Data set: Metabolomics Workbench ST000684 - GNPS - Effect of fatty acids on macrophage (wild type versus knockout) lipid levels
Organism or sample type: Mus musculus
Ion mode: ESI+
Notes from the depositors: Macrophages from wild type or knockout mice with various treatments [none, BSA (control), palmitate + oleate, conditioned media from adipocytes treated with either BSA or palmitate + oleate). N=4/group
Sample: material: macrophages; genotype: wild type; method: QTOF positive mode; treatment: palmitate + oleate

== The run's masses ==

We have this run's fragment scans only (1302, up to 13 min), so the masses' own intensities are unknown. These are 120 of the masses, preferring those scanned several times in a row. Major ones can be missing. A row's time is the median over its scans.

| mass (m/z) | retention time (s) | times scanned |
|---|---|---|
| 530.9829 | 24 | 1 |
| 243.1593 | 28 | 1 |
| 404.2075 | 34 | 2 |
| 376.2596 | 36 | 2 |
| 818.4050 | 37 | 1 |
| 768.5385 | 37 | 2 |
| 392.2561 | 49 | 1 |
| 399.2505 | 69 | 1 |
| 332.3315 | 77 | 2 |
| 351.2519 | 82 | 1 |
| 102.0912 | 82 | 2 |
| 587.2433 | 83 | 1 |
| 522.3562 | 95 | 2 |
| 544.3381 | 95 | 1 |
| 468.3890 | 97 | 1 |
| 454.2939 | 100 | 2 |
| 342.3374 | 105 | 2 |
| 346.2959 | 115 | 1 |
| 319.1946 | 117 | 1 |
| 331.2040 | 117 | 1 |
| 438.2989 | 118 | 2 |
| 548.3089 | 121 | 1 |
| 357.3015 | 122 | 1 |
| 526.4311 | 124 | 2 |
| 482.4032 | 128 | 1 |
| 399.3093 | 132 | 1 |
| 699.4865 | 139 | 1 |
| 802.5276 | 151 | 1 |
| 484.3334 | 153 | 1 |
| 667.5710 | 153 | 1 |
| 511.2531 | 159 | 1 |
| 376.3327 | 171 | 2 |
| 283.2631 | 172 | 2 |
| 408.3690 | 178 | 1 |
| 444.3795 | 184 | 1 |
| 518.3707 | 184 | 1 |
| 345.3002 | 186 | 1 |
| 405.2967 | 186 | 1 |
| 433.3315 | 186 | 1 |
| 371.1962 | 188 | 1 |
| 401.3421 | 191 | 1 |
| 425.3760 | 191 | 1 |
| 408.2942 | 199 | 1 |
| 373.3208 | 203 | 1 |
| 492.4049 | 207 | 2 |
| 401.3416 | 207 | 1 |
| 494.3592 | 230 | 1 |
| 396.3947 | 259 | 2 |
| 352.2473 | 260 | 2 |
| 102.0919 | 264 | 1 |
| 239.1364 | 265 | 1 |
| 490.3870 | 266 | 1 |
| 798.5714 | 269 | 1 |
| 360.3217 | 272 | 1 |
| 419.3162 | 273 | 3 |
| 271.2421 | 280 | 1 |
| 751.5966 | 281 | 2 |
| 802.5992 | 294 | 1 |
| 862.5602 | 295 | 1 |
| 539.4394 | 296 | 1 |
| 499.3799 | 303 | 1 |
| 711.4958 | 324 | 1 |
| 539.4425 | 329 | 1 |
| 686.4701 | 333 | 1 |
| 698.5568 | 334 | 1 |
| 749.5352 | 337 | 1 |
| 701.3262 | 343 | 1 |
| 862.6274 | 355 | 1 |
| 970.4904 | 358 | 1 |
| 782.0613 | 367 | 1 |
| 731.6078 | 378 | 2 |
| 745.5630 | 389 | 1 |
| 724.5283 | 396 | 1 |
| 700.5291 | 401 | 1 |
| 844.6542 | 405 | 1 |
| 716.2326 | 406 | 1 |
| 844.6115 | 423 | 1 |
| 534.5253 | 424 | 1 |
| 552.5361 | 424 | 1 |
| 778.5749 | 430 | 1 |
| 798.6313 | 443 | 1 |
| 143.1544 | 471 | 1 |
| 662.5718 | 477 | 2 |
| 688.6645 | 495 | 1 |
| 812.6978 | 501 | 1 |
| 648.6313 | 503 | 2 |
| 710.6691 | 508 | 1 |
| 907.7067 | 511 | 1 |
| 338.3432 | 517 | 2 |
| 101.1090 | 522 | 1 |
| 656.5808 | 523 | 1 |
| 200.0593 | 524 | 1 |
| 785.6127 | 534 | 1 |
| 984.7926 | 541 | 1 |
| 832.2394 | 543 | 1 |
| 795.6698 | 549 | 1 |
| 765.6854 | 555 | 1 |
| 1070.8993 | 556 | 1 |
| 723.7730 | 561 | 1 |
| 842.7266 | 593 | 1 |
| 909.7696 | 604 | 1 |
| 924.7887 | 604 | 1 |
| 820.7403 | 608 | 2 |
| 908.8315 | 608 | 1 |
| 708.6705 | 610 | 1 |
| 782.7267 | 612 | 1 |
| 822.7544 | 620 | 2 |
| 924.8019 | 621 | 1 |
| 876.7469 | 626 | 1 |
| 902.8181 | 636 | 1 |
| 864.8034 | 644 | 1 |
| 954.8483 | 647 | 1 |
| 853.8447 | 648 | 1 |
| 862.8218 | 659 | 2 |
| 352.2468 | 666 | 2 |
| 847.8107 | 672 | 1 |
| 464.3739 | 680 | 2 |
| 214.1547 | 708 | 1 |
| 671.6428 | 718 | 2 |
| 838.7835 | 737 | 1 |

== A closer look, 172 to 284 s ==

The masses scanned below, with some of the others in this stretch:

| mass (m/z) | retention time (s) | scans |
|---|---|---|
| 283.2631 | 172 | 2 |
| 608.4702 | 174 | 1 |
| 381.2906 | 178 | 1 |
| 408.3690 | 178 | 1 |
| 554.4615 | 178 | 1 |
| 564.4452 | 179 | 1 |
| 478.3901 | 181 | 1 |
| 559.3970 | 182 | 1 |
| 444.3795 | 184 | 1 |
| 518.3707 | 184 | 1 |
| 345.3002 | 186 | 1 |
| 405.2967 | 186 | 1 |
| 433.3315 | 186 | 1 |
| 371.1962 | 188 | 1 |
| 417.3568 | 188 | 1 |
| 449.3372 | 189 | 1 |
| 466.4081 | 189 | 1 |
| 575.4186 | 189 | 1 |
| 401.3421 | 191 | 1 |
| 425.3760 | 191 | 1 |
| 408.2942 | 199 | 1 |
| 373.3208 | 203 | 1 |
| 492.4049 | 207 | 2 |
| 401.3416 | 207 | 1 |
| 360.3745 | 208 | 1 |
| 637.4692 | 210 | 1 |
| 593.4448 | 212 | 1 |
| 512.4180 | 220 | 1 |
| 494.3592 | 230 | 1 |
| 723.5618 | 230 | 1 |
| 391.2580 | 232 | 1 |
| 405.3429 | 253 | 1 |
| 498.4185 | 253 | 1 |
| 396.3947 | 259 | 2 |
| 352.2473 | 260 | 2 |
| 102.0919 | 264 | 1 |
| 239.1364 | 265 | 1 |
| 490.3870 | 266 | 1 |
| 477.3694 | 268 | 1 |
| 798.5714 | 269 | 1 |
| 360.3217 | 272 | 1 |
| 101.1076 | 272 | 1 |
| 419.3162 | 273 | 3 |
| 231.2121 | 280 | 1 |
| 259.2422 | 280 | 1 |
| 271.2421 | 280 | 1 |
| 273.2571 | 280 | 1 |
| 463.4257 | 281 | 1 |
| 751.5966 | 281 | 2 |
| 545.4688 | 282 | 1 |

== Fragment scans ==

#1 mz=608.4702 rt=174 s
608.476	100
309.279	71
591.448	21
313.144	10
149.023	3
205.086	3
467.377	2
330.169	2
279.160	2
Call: Ion formula probably C32H66NO9+. A better scan would help confirm this. Confidence 0.70.
Fragment ions:
  m/z 149.023 C8H5O3+
  m/z 309.279 C20H37O2+
  m/z 591.448 C32H63O9+ loss of NH3
  m/z 608.476 precursor
Structure candidates for C32H62O9 [M+NH4]+, most likely first:
  CCCCCCCCC=CCCCCCCCC(=O)OCCOCCOCCOCCOCCOCCOCCO (in silico), p=0.10
  none of these, p=0.90

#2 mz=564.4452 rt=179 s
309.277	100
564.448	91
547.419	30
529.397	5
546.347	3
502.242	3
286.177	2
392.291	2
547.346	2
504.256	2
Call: Ion formula probably C30H62NO8+. Confidence 0.73.
Fragment ions:
  m/z 309.277 C20H37O2+
  m/z 547.419 C30H59O8+ loss of NH3
  m/z 564.448 precursor

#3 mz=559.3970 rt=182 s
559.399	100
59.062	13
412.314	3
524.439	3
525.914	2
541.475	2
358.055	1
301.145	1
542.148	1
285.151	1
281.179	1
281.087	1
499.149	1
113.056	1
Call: The ion is C29H55N2O8+. Another ion of the same compound would help confirm this.

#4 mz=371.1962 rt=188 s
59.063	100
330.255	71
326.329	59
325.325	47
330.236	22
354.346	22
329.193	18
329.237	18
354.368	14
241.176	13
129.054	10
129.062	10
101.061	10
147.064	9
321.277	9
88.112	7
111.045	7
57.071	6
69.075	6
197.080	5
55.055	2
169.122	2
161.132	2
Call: Small ions: 111.045 C6H7O2+, 88.112 C5H14N+.

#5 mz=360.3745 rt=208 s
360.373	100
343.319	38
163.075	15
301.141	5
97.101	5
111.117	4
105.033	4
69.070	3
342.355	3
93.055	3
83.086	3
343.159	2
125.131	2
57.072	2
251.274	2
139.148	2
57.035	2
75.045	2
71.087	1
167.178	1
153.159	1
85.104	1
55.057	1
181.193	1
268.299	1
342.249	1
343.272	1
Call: Small ions: 111.117 C8H15+, 97.101 C7H13+, 93.055 C3H9O3+, 83.086 C6H11+, 69.070 C5H9+.

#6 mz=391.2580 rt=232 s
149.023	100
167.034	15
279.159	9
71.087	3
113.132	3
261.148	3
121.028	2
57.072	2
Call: Tentative formulas, best first: C22H35N2O4+, score 0.25.

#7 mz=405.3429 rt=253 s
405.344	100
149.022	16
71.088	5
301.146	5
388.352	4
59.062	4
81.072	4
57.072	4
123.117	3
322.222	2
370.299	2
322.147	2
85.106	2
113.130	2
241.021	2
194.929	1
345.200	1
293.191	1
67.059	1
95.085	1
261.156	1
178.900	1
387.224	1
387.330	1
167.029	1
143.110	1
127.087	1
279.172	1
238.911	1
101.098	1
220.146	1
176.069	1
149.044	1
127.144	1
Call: Small ions: 127.087 C6H11N2O+, 123.117 C9H15+.

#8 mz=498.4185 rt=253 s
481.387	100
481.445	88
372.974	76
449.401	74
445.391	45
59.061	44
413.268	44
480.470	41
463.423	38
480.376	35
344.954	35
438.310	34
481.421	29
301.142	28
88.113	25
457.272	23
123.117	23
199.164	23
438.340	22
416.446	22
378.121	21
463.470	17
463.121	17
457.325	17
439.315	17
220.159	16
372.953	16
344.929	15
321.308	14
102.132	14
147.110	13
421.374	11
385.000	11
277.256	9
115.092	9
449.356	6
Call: Small ions: 123.117 C9H15+, 59.061 C2H7N2+.

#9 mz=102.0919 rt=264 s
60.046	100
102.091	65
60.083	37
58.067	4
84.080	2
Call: Ion formula probably C5H12NO+.

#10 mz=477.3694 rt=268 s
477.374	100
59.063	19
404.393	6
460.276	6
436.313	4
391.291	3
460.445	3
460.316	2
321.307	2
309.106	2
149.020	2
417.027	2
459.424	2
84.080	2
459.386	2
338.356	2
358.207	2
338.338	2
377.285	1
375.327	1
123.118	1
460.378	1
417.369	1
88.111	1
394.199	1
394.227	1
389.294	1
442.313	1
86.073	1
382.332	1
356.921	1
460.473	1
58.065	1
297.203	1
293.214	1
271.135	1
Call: Small ions: 123.118 C9H15+, 84.080 C5H10N+, 58.065 C3H8N+.

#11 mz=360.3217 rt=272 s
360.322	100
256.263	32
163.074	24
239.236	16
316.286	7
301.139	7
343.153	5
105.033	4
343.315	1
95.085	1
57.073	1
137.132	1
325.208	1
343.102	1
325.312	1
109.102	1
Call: Likely the lipid FA 22:1 amide (C22H43NO, [M+Na]+). Another ion of the same compound would help confirm this. Confidence 0.74.
Fragment ions:
  m/z 239.236 C16H31O+ loss of C6H12NNa
  m/z 256.263 C16H34NO+ loss of C6H9Na
  m/z 360.322 precursor

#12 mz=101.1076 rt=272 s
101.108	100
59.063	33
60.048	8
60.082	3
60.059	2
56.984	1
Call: Likely formula C5H12N2 ([M+H]+, ion C5H13N2+).

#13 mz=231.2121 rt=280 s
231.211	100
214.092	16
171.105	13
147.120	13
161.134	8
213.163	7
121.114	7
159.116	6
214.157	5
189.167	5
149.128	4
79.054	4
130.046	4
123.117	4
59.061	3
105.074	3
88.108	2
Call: Small ions: 123.117 C9H15+.

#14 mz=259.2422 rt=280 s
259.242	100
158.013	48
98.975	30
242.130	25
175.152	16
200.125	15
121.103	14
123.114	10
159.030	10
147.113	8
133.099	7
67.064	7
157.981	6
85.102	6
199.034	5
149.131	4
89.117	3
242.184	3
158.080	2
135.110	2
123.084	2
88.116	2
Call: Small ions: 85.102 C6H13+.

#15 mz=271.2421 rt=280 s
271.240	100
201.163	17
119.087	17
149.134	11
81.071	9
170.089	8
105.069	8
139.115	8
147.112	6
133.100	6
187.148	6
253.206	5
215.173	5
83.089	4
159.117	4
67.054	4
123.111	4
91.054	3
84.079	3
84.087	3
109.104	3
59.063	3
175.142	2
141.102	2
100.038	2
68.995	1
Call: Small ions: 159.117 C12H15+, 105.069 C8H9+, 91.054 C7H7+, 67.054 C5H7+.

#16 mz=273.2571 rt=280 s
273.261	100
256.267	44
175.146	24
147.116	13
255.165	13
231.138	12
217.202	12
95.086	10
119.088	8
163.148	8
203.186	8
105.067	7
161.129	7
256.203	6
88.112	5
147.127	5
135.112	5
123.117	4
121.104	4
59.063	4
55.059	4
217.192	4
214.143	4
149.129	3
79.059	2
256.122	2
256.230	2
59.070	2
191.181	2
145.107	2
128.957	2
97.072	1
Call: Small ions: 163.148 C12H19+, 123.117 C9H15+, 95.086 C7H11+.

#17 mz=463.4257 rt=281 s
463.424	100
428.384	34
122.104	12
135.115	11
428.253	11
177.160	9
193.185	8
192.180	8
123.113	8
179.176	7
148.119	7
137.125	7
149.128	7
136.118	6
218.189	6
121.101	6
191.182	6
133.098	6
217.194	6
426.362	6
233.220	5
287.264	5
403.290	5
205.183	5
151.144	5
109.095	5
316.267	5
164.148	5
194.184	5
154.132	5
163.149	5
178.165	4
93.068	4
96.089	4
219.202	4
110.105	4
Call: Small ions: 149.128 C6H17N2O2+, 121.101 C9H13+.

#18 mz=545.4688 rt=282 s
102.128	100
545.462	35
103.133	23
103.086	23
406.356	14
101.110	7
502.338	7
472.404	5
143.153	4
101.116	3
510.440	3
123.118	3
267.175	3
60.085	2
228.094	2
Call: Tentative formulas, best first: C34H61N2O3+, score 0.46. Small ions: 103.086 C4H11N2O+, 102.128 C6H16N+.

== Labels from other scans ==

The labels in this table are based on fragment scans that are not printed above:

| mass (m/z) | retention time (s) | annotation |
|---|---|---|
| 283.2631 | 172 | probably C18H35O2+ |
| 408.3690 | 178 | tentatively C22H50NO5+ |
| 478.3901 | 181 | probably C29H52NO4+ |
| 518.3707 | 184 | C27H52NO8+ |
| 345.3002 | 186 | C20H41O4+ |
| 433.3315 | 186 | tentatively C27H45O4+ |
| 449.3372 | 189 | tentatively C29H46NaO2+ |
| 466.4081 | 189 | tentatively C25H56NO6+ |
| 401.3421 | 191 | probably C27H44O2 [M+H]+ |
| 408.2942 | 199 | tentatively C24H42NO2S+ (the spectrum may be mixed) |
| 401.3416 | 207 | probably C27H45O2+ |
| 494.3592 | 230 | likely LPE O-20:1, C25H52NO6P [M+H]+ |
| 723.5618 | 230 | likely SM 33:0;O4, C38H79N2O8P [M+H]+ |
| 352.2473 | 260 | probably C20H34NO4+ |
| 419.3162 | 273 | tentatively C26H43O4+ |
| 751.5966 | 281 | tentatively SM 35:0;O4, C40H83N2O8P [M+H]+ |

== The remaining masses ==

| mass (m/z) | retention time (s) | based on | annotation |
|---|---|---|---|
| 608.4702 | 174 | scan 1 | tentatively C32H66NO9+ |
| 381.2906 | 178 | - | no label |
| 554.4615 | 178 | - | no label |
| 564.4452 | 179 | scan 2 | tentatively C30H62NO8+ |
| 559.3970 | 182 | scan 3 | probably C29H55N2O8+ |
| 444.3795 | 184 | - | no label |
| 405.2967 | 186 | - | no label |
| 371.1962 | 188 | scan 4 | no label |
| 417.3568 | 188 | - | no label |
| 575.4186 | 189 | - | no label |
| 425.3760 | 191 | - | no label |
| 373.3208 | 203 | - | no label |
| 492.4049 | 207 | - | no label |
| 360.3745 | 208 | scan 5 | no label |
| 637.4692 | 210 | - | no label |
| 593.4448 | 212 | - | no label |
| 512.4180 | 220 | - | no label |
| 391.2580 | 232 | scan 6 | no label |
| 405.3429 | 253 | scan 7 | no label |
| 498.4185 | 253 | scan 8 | no label |
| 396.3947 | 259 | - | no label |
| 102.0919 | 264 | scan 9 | tentatively C5H12NO+ |
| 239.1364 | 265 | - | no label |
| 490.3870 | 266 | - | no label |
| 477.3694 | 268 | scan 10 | no label |
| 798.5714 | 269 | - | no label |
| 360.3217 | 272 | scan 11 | likely FA 22:1 amide, C22H43NO [M+Na]+, usually a lab contaminant |
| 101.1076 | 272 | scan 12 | probably C5H12N2 [M+H]+ |
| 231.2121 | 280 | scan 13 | no label |
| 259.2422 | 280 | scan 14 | no label |
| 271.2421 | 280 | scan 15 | no label |
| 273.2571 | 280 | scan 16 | no label |
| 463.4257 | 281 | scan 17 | no label |
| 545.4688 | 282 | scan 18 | no label |